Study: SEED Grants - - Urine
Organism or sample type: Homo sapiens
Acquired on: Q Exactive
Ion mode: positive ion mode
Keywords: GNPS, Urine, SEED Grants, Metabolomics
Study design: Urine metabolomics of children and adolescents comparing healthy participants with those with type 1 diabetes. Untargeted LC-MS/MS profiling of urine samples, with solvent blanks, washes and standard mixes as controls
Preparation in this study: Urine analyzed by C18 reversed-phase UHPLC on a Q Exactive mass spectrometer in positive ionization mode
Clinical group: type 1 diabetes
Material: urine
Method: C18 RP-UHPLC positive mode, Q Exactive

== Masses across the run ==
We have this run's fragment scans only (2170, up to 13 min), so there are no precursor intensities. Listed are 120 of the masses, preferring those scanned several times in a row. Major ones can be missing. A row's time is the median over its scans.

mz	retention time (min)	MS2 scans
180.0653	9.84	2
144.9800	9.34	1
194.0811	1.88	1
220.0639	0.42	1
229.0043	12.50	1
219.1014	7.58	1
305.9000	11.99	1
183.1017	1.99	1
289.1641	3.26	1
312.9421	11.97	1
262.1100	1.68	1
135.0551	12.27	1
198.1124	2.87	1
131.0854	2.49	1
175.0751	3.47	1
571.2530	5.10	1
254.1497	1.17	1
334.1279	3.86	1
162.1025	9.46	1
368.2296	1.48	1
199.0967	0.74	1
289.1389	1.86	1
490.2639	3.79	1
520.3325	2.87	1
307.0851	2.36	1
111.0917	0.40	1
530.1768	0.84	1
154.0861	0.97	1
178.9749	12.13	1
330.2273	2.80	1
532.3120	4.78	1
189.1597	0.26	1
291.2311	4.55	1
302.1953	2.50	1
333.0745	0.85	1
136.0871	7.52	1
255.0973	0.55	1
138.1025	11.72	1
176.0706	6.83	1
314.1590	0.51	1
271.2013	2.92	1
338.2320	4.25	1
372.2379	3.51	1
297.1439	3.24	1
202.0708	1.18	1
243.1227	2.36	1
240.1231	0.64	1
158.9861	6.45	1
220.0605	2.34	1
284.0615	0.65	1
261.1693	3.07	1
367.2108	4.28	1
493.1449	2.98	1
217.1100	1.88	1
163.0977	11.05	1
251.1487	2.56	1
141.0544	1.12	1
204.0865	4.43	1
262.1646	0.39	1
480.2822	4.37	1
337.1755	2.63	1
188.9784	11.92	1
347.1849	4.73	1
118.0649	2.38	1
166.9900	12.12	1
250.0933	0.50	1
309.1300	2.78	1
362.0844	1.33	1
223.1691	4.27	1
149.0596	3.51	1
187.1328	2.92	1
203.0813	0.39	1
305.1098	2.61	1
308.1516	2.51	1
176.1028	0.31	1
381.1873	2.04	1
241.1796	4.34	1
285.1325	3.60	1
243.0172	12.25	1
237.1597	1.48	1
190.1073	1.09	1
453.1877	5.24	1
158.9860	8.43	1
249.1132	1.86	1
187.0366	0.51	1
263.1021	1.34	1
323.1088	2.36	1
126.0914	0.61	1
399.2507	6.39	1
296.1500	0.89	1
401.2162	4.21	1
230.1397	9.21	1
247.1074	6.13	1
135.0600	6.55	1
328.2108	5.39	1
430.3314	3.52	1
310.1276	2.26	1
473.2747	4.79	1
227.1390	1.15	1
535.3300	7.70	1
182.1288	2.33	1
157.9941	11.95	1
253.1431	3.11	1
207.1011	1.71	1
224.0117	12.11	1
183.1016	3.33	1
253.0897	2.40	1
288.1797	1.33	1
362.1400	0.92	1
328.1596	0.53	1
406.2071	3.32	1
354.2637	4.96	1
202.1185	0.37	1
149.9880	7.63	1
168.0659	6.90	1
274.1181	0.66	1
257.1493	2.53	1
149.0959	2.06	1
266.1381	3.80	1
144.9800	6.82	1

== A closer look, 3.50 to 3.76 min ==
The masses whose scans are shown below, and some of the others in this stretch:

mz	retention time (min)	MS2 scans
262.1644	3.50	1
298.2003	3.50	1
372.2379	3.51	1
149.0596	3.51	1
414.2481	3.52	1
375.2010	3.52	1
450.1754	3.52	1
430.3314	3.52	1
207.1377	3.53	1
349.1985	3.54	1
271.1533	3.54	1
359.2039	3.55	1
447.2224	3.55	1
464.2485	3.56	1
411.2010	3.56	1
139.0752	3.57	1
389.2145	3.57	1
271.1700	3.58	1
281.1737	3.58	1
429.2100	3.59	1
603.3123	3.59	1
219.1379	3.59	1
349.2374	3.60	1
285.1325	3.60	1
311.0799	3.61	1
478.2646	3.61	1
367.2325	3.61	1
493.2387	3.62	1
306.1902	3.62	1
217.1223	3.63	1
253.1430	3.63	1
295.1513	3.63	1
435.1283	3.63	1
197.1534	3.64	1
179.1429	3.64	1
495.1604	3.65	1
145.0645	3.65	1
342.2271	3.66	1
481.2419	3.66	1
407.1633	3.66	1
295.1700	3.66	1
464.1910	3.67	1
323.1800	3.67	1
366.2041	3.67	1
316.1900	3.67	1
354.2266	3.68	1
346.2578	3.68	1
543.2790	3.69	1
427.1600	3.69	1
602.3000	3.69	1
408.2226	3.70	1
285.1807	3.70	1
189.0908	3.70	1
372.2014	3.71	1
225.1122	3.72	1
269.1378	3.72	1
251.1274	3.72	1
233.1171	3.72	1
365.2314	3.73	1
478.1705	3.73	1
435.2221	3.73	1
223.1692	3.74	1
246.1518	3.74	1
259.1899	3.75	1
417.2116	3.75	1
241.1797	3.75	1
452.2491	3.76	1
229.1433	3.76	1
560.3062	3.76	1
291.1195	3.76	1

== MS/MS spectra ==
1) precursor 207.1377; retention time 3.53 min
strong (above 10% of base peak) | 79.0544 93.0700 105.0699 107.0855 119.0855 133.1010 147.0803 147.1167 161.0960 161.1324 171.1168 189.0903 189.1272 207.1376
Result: Composition C13H19O2+; not identified further. Estimated probability 1.00.
Annotated peaks:
- 79.0544: C6H7+
- 93.0700: C7H9+
- 105.0699: C8H9+
- 107.0855: C8H11+
- 119.0855: C9H11+
- 133.1010: C10H13+
- 147.0803: C10H11O+
- 147.1167: C11H15+
- 161.0960: C11H13O+
- 161.1324: C12H17+
- 171.1168: C13H15+
- 189.1272: C13H17O+
- 207.1376: precursor

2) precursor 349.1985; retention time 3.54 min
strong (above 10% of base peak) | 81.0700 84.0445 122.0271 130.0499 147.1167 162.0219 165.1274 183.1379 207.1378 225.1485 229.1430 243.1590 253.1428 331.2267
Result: By mass alone: 147.1167 C11H15+, 130.0499 C5H8NO3+, 84.0445 C4H6NO+, 81.0700 C6H9+. Commonly read as 84.0445 (glutamate or glutamine fragment), though other structures fit. Formula: undetermined. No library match.

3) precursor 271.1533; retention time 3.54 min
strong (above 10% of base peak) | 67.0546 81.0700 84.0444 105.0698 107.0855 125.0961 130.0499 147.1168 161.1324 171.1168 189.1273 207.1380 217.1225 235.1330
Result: Composition C14H23O5+; not identified further. This ion alone may not settle the call. Estimated probability 0.98.
Annotated peaks:
- 67.0546: C5H7+
- 81.0700: C6H9+
- 105.0698: C8H9+
- 107.0855: C8H11+
- 125.0961: C8H13O+
- 147.1168: C11H15+
- 161.1324: C12H17+
- 171.1168: C13H15+
- 189.1273: C13H17O+
- 207.1380: C13H19O2+
- 217.1225: C14H17O2+
- 235.1330: C14H19O3+

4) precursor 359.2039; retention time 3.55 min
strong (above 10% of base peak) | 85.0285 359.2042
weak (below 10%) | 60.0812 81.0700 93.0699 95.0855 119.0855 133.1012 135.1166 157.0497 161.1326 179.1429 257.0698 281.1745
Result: Ion formula probably C18H31O7+. A better scan would help confirm this. Estimated probability 0.73.
Annotated peaks:
- 81.0700: C6H9+
- 85.0285: C4H5O2+
- 93.0699: C7H9+
- 95.0855: C7H11+
- 119.0855: C9H11+
- 133.1012: C10H13+
- 135.1166: C10H15+
- 157.0497: C7H9O4+
- 161.1326: C12H17+
- 179.1429: C12H19O+
- 281.1745: C16H25O4+
- 359.2042: precursor

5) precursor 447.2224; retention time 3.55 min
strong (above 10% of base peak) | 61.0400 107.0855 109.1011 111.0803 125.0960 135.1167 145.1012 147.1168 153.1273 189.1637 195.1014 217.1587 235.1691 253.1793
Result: Composition C21H35O10+; not identified further. Estimated probability 0.98.
Annotated peaks:
- 107.0855: C8H11+
- 109.1011: C8H13+
- 111.0803: C7H11O+
- 125.0960: C8H13O+
- 135.1167: C10H15+
- 145.1012: C11H13+
- 147.1168: C11H15+
- 153.1273: C10H17O+
- 189.1637: C14H21+
- 195.1014: C11H15O3+
- 217.1587: C15H21O+
- 235.1691: C15H23O2+
- 253.1793: C15H25O3+

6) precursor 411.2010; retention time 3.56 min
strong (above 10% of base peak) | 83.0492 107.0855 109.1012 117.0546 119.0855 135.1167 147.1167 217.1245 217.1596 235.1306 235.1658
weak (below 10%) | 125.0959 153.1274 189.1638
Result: Ion formula probably C21H31O8+. Estimated probability 0.56.
Annotated peaks:
- 83.0492: C5H7O+
- 107.0855: C8H11+
- 109.1012: C8H13+
- 117.0546: C5H9O3+
- 119.0855: C9H11+
- 125.0959: C8H13O+
- 135.1167: C10H15+
- 147.1167: C11H15+
- 153.1274: C10H17O+
- 189.1638: C14H21+
- 217.1596: C15H21O+

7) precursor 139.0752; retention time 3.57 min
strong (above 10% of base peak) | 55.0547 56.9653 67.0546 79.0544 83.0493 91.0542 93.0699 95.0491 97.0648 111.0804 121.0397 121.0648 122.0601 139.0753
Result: Composition C8H11O2+; not identified further. Estimated probability 1.00.
Annotated peaks:
- 55.0547: C4H7+
- 67.0546: C5H7+
- 79.0544: C6H7+
- 83.0493: C5H7O+
- 91.0542: C7H7+
- 93.0699: C7H9+
- 95.0491: C6H7O+
- 97.0648: C6H9O+
- 111.0804: C7H11O+
- 121.0648: C8H9O+
- 139.0753: precursor

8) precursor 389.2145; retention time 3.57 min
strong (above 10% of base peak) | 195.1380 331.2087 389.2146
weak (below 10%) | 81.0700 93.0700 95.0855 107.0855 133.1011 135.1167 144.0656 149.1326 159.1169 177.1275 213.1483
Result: Ion formula probably C19H33O8+. A better scan would help confirm this. Estimated probability 0.65.
Annotated peaks:
- 81.0700: C6H9+
- 93.0700: C7H9+
- 95.0855: C7H11+
- 107.0855: C8H11+
- 133.1011: C10H13+
- 135.1167: C10H15+
- 149.1326: C11H17+
- 159.1169: C12H15+
- 177.1275: C12H17O+
- 195.1380: C12H19O2+
- 213.1483: C12H21O3+
- 389.2146: precursor

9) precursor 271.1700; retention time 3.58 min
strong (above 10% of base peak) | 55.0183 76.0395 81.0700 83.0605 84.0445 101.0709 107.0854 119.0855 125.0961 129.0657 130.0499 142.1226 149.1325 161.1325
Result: By mass alone: 161.1325 C12H17+, 149.1325 C11H17+, 119.0855 C9H11+, 107.0854 C8H11+, 83.0605 C4H7N2+, 81.0700 C6H9+, 55.0183 C3H3O+. Formula: undetermined. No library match.

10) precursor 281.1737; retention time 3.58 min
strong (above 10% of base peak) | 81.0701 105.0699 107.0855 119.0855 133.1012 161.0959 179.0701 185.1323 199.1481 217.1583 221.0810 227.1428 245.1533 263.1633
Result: Likely formula C16H24O4 ([M+H]+, ion C16H25O4+). Estimated probability 0.70.
Chance of each structure for C16H24O4 [M+H]+:
- CC1CCCC=CC2CC(O)CC2C(O)C=CC(=O)O1, p=26%
- CC1CCC2C(C)C(=O)OC3CC4(C)CCC1C32OO4, p=8%
- CC1CCC2C(C)C(=O)CC3OC4(C)CCC1C32OO4, p=5%
- CC1CCC2C(C)C(=O)CC3OC4(C)OC32C1CC4O, p=4%
- none of these, p=57%
Annotated peaks:
- 81.0701: C6H9+
- 105.0699: C8H9+
- 107.0855: C8H11+
- 119.0855: C9H11+
- 133.1012: C10H13+
- 161.0959: C11H13O+
- 179.0701: C10H11O3+
- 185.1323: C14H17+
- 199.1481: C15H19+
- 217.1583: C15H21O+
- 227.1428: C16H19O+
- 245.1533: C16H21O2+
- 263.1633: C16H23O3+

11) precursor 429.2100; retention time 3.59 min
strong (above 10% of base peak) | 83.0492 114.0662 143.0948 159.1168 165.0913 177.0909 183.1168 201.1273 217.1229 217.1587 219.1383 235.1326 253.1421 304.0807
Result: Likely formula C21H32O9 ([M+H]+, ion C21H33O9+). Estimated probability 0.85.
Annotated peaks:
- 83.0492: C5H7O+
- 159.1168: C12H15+
- 165.0913: C10H13O2+
- 177.0909: C11H13O2+
- 183.1168: C14H15+
- 201.1273: C14H17O+
- 217.1229: C14H17O2+
- 217.1587: C15H21O+
- 219.1383: C14H19O2+
- 235.1326: C14H19O3+
- 253.1421: C14H21O4+

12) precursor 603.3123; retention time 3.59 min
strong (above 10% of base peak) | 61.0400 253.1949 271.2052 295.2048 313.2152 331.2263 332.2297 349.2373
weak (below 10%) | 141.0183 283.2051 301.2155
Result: Tentative formulas, best first: C28H47N2O12+, score 0.16. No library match.

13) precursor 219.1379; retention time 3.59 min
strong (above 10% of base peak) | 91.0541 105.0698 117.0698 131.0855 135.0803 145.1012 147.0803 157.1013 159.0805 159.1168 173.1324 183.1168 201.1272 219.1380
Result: Composition C14H19O2+; not identified further. Estimated probability 1.00.
Annotated peaks:
- 91.0541: C7H7+
- 105.0698: C8H9+
- 117.0698: C9H9+
- 131.0855: C10H11+
- 135.0803: C9H11O+
- 145.1012: C11H13+
- 147.0803: C10H11O+
- 157.1013: C12H13+
- 159.0805: C11H11O+
- 159.1168: C12H15+
- 173.1324: C13H17+
- 183.1168: C14H15+
- 201.1272: C14H17O+
- 219.1380: precursor

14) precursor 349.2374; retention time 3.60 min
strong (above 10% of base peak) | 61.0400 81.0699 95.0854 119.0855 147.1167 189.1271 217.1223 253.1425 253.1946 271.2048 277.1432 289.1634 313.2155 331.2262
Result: Likely formula C21H32O4 ([M+H]+, ion C21H33O4+). Estimated probability 0.78.
Annotated peaks:
- 81.0699: C6H9+
- 95.0854: C7H11+
- 119.0855: C9H11+
- 147.1167: C11H15+
- 189.1271: C13H17O+
- 217.1223: C14H17O2+
- 253.1425: C14H21O4+
- 253.1946: C19H25+
- 271.2048: C19H27O+
- 277.1432: C16H21O4+
- 313.2155: C21H29O2+
- 331.2262: C21H31O3+

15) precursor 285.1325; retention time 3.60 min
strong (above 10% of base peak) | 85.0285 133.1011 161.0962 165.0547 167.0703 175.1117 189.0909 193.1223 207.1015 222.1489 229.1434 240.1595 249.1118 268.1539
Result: Likely formula C14H20O6 ([M+H]+, ion C14H21O6+). Estimated probability 0.79.
Annotated peaks:
- 85.0285: C4H5O2+
- 133.1011: C10H13+
- 161.0962: C11H13O+
- 165.0547: C9H9O3+
- 167.0703: C9H11O3+
- 175.1117: C12H15O+
- 189.0909: C12H13O2+
- 193.1223: C12H17O2+
- 207.1015: C12H15O3+
- 229.1434: C12H21O4+
- 249.1118: C14H17O4+

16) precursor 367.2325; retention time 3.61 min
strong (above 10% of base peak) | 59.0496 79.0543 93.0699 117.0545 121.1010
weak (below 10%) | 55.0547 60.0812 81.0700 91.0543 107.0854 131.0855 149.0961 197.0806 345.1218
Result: Ion formula probably C17H35O8+. Estimated probability 0.51.
Annotated peaks:
- 55.0547: C4H7+
- 59.0496: C3H7O+
- 79.0543: C6H7+
- 81.0700: C6H9+
- 91.0543: C7H7+
- 93.0699: C7H9+
- 107.0854: C8H11+
- 117.0545: C5H9O3+
- 121.1010: C9H13+
- 131.0855: C10H11+
- 149.0961: C10H13O+
- 197.0806: C10H13O4+

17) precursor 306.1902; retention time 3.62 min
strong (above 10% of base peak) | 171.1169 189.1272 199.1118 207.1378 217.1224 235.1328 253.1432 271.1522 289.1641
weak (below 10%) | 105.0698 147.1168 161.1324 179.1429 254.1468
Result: Likely formula C14H24O6 ([M+NH4]+, ion C14H28NO6+). Estimated probability 0.94.
Chance of each structure for C14H24O6 [M+NH4]+:
- 3,10-dihydroxy-4,9-dimethyldodec-6-enedioic acid, CC(CC=CCC(C)C(O)CC(=O)O)C(O)CC(=O)O, p=35%
- none of these, p=65%
Annotated peaks:
- 105.0698: C8H9+
- 147.1168: C11H15+
- 161.1324: C12H17+
- 171.1169: C13H15+
- 179.1429: C12H19O+
- 189.1272: C13H17O+
- 207.1378: C13H19O2+
- 217.1224: C14H17O2+
- 235.1328: C14H19O3+
- 253.1432: C14H21O4+
- 289.1641: C14H25O6+

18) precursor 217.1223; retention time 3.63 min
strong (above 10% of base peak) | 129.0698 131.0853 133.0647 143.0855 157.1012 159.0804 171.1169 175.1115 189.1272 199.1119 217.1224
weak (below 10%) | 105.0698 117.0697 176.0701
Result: Composition C14H17O2+; not identified further. Estimated probability 1.00.
Annotated peaks:
- 105.0698: C8H9+
- 117.0697: C9H9+
- 129.0698: C10H9+
- 131.0853: C10H11+
- 133.0647: C9H9O+
- 143.0855: C11H11+
- 157.1012: C12H13+
- 159.0804: C11H11O+
- 171.1169: C13H15+
- 175.1115: C12H15O+
- 189.1272: C13H17O+
- 199.1119: C14H15O+
- 217.1224: precursor

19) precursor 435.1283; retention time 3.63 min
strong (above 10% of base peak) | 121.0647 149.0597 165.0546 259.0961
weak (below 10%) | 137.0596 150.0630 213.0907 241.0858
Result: Likely formula C21H22O10 ([M+H]+, ion C21H23O10+). Estimated probability 0.96.
Chance of each structure for C21H22O10 [M+H]+:
- CC(C(=O)c1ccc(OC2OC(C(=O)O)C(O)C(O)C2O)cc1O)c1ccc(O)cc1, p=23%
- none of these, p=77%
Annotated peaks:
- 121.0647: C8H9O+
- 137.0596: C8H9O2+
- 149.0597: C9H9O2+
- 165.0546: C9H9O3+
- 213.0907: C14H13O2+
- 241.0858: C15H13O3+
- 259.0961: C15H15O4+

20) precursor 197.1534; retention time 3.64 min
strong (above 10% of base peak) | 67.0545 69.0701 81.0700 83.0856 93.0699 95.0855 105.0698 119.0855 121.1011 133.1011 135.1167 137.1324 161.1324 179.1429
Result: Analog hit: 10-Hydroxydecanoic acid | O=C(O)CCCCCCCCCO | [M+H-H2O]+ | delta +26.0157 | +C2H2. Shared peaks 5, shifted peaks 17. That gives C12H21O2+. Probably C2H2 more (two carbons and a double bond); the site is not known. The formula is firmer than the structure.
Annotated peaks:
- 67.0545: C5H7+
- 69.0701: C5H9+
- 81.0700: C6H9+
- 83.0856: C6H11+
- 93.0699: C7H9+
- 95.0855: C7H11+
- 105.0698: C8H9+
- 119.0855: C9H11+
- 121.1011: C9H13+
- 133.1011: C10H13+
- 135.1167: C10H15+
- 137.1324: C10H17+
- 161.1324: C12H17+
- 179.1429: C12H19O+

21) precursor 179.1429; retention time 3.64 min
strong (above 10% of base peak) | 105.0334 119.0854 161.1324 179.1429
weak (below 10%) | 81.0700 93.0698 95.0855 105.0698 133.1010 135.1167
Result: Composition C12H19O+; not identified further. Much of the strong signal is not assigned to this ion.

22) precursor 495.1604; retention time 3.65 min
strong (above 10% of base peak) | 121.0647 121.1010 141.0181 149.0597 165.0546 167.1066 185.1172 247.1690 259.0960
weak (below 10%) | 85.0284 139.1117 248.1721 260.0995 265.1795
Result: By mass alone: 121.1010 C9H13+, 85.0284 C4H5O2+. Tentative formulas, best first: C22H27N2O11+, score 0.43. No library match.

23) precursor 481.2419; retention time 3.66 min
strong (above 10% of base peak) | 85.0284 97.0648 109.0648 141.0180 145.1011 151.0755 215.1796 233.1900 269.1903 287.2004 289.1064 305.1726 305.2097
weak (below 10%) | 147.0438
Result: Likely formula C25H36O9 ([M+H]+, ion C25H37O9+). Estimated probability 0.96. Class: Steroids and steroid derivatives.
Annotated peaks:
- 85.0284: C4H5O2+
- 97.0648: C6H9O+
- 109.0648: C7H9O+
- 141.0180: C6H5O4+
- 145.1011: C11H13+
- 147.0438: C9H7O2+
- 151.0755: C9H11O2+
- 215.1796: C16H23+
- 233.1900: C16H25O+
- 269.1903: C19H25O+
- 287.2004: C19H27O2+
- 289.1064: C16H17O5+
- 305.2097: C19H29O3+

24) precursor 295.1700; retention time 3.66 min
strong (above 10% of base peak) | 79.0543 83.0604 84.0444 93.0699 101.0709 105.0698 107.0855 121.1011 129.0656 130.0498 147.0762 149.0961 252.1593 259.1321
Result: Ion formula probably C20H23O2+. The call may need more than this one scan. Much of the strong signal is not assigned to this ion.

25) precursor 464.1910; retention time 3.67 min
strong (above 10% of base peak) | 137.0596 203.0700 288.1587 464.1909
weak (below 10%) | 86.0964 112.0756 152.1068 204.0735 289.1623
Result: Likely formula C23H29NO9 ([M+H]+, ion C23H30NO9+). Estimated probability 0.98. Class: Organooxygen compounds.
Chance of each structure for C23H29NO9 [M+H]+:
- COc1cc(C=CC=CC(=O)N2CCCCC2)ccc1OC1OC(C(=O)O)C(O)C(O)C1O (in silico), p=21%
- COc1ccc(C=CC=CC(=O)N2CCCCC2)cc1OC1OC(C(=O)O)C(O)C(O)C1O (in silico), p=3%
- none of these, p=76%
Annotated peaks:
- 86.0964: C5H12N+
- 112.0756: C6H10NO+
- 137.0596: C8H9O2+
- 152.1068: C9H14NO+
- 203.0700: C12H11O3+
- 288.1587: C17H22NO3+
- 464.1909: precursor

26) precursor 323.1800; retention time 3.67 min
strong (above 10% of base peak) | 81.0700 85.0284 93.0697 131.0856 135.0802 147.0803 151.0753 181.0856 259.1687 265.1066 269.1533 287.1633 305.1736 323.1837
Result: By mass alone: 131.0856 C10H11+, 93.0697 C7H9+, 85.0284 C4H5O2+, 81.0700 C6H9+. Formula: undetermined. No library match.

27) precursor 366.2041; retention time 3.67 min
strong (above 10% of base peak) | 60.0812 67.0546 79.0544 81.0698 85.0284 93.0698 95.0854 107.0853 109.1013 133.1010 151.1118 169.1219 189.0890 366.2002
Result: By mass alone: 151.1118 C10H15O+, 133.1010 C10H13+, 109.1013 C8H13+, 107.0853 C8H11+, 95.0854 C7H11+, 93.0698 C7H9+, 85.0284 C4H5O2+, 81.0698 C6H9+, 79.0544 C6H7+, 67.0546 C5H7+, 60.0812 C3H10N+. Commonly read as 85.0284 (the acylcarnitine marker), though other structures fit. Formula: undetermined. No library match.

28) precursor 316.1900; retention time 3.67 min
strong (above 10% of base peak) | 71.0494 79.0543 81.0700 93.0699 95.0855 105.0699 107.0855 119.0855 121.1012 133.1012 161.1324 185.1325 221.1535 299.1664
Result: Formula only (level 4): C19H25NO3, [M+H]+.
Annotated peaks:
- 71.0494: C4H7O+
- 79.0543: C6H7+
- 81.0700: C6H9+
- 93.0699: C7H9+
- 95.0855: C7H11+
- 105.0699: C8H9+
- 107.0855: C8H11+
- 119.0855: C9H11+
- 121.1012: C9H13+
- 133.1012: C10H13+
- 161.1324: C12H17+
- 185.1325: C14H17+
- 221.1535: C14H21O2+

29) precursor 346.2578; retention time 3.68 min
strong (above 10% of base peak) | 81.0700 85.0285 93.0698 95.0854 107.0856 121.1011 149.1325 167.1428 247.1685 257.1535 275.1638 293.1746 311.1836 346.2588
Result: [M+H]+ of CAR 11:0;O, C18H35NO5 (rule-based lipid annotation).
Annotated peaks:
- 81.0700: C6H9+
- 85.0285: C4H5O2+
- 93.0698: C7H9+
- 95.0854: C7H11+
- 107.0856: C8H11+
- 121.1011: C9H13+
- 149.1325: C11H17+
- 167.1428: C11H19O+
- 247.1685: C16H23O2+
- 346.2588: precursor

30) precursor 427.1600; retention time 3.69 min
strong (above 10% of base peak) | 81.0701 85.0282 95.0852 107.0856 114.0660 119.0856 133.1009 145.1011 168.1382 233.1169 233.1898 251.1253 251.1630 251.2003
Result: By mass alone: 145.1011 C11H13+, 133.1009 C10H13+, 119.0856 C9H11+, 114.0660 C4H8N3O+, 107.0856 C8H11+, 95.0852 C7H11+, 85.0282 C4H5O2+, 81.0701 C6H9+. Formula: undetermined. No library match.

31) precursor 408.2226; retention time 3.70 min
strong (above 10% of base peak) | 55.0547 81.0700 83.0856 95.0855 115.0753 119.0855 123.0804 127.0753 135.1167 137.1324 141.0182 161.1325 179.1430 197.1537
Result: Likely formula C18H30O9 ([M+NH4]+, ion C18H34NO9+). Estimated probability 0.95.
Annotated peaks:
- 55.0547: C4H7+
- 81.0700: C6H9+
- 83.0856: C6H11+
- 95.0855: C7H11+
- 115.0753: C6H11O2+
- 119.0855: C9H11+
- 123.0804: C8H11O+
- 127.0753: C7H11O2+
- 135.1167: C10H15+
- 137.1324: C10H17+
- 141.0182: C6H5O4+
- 161.1325: C12H17+
- 179.1430: C12H19O+
- 197.1537: C12H21O2+

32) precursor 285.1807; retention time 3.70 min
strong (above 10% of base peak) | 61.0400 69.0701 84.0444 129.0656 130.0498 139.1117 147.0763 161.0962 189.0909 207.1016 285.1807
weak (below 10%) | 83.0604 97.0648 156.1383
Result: Composition C14H25N2O4+; not identified further. Estimated probability 1.00.
Annotated peaks:
- 69.0701: C5H9+
- 83.0604: C4H7N2+
- 84.0444: C4H6NO+
- 97.0648: C6H9O+
- 129.0656: C5H9N2O2+
- 130.0498: C5H8NO3+
- 139.1117: C9H15O+
- 147.0763: C5H11N2O3+
- 156.1383: C9H18NO+
- 161.0962: C11H13O+
- 189.0909: C12H13O2+
- 207.1016: C12H15O3+
- 285.1807: precursor

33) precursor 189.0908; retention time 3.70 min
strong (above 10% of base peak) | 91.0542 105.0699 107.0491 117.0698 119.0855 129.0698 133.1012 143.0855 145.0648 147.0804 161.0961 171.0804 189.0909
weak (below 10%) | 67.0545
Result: Composition C12H13O2+; not identified further. Estimated probability 1.00.
Annotated peaks:
- 67.0545: C5H7+
- 91.0542: C7H7+
- 105.0699: C8H9+
- 107.0491: C7H7O+
- 117.0698: C9H9+
- 119.0855: C9H11+
- 129.0698: C10H9+
- 133.1012: C10H13+
- 143.0855: C11H11+
- 145.0648: C10H9O+
- 147.0804: C10H11O+
- 161.0961: C11H13O+
- 171.0804: C12H11O+
- 189.0909: precursor

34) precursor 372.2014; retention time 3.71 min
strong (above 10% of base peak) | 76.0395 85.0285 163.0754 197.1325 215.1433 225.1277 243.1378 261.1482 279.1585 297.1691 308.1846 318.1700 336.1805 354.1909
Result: Likely formula C18H29NO7 ([M+H]+, ion C18H30NO7+). Estimated probability 0.82.
Annotated peaks:
- 76.0395: C2H6NO2+
- 85.0285: C4H5O2+
- 163.0754: C10H11O2+
- 197.1325: C15H17+
- 215.1433: C15H19O+
- 225.1277: C16H17O+
- 243.1378: C16H19O2+
- 261.1482: C16H21O3+
- 279.1585: C16H23O4+
- 297.1691: C16H25O5+
- 308.1846: C17H26NO4+
- 318.1700: C18H24NO4+
- 336.1805: C18H26NO5+
- 354.1909: C18H28NO6+

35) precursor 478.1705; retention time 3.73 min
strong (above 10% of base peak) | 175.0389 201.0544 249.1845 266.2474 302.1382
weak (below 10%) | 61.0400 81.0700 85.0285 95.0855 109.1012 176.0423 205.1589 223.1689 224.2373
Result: Mass differences fit C6H8O6 to 302.1382. By mass alone: 95.0855 C7H11+, 85.0285 C4H5O2+, 81.0700 C6H9+. Formula: undetermined. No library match.

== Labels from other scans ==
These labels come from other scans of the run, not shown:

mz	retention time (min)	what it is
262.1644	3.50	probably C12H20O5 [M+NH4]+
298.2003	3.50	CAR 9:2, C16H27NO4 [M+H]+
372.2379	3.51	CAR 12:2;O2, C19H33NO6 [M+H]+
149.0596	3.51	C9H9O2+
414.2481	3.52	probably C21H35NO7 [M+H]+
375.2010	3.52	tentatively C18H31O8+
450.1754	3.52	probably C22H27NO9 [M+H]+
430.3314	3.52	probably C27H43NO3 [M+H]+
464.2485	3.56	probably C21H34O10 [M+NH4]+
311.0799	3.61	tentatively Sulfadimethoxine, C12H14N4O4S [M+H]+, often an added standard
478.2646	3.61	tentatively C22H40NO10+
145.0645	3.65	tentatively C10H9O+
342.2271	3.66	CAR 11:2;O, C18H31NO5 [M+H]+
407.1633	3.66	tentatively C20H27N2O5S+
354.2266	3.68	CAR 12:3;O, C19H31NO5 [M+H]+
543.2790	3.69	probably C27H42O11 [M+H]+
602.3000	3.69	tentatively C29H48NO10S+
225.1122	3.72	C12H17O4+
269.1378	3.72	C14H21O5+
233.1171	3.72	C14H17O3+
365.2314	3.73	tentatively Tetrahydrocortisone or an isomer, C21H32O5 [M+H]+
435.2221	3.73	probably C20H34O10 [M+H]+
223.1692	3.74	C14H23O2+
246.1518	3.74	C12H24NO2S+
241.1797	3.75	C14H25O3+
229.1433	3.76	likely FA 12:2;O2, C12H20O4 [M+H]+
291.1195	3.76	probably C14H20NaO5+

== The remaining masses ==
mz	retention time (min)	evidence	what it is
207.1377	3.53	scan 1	C13H19O2+
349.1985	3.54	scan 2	unknown
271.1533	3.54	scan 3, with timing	probably [M+H-H2O]+ of the molecule that gives 306.1902 (C14H24O6)
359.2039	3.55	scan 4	tentatively C18H31O7+
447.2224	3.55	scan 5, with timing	probably [M+H]+ of the molecule that gives 464.2485 (C21H34O10)
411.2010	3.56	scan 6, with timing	probably [M+H-H2O]+ of the molecule that gives 429.2100 (C21H32O9)
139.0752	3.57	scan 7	C8H11O2+
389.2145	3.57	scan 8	tentatively C19H33O8+
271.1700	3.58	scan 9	unknown
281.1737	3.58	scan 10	probably C16H24O4 [M+H]+
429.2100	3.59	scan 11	probably C21H32O9 [M+H]+
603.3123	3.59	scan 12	unknown
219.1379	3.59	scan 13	C14H19O2+
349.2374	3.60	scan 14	probably C21H32O4 [M+H]+
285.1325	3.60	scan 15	probably C14H20O6 [M+H]+
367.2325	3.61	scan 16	tentatively C17H35O8+
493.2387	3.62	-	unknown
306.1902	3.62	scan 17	probably C14H24O6 [M+NH4]+
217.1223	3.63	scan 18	C14H17O2+
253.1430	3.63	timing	probably [M+H-2H2O]+ of the molecule that gives 306.1902 (C14H24O6)
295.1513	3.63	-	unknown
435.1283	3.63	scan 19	probably C21H22O10 [M+H]+
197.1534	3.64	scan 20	C12H21O2+
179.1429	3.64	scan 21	probably C12H19O+ (the spectrum may be mixed)
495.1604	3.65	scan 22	unknown
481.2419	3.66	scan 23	probably C25H36O9 [M+H]+
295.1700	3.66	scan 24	tentatively C20H23O2+ (the spectrum may be mixed)
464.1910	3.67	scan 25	probably C23H29NO9 [M+H]+
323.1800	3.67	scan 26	unknown
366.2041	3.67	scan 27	unknown
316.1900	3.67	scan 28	probably C19H25NO3 [M+H]+
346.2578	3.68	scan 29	CAR 11:0;O, C18H35NO5 [M+H]+
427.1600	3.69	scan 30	unknown
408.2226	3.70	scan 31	probably C18H30O9 [M+NH4]+
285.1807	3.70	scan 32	C14H25N2O4+
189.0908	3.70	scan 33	C12H13O2+
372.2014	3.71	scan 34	probably C18H29NO7 [M+H]+
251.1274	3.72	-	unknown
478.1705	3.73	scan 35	unknown
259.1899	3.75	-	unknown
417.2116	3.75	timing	probably [M+H-H2O]+ of the molecule that gives 435.2221 (C20H34O10)
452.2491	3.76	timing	probably [M+NH4]+ of the molecule that gives 435.2221 (C20H34O10)
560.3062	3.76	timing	probably [M+NH4]+ of the molecule that gives 543.2790 (C27H42O11)

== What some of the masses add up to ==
- At 3.56 min, 2 masses probably come from one molecule, C21H34O10: 464.2485 [M+NH4]+ and 447.2224 [M+H]+.
- At 3.59 min, 2 masses probably come from one molecule, C21H32O9: 429.2100 [M+H]+ and 411.2010 [M+H-H2O]+.
- At 3.62 min, 3 masses probably come from one molecule, C14H24O6: 306.1902 [M+NH4]+, 271.1533 [M+H-H2O]+ and 253.1430 [M+H-2H2O]+.
- At 3.69 min, 2 masses probably come from one molecule, C27H42O11: 543.2790 [M+H]+ and 560.3062 [M+NH4]+.
- At 3.73 min, 3 masses probably come from one molecule, C20H34O10: 435.2221 [M+H]+, 452.2491 [M+NH4]+ and 417.2116 [M+H-H2O]+.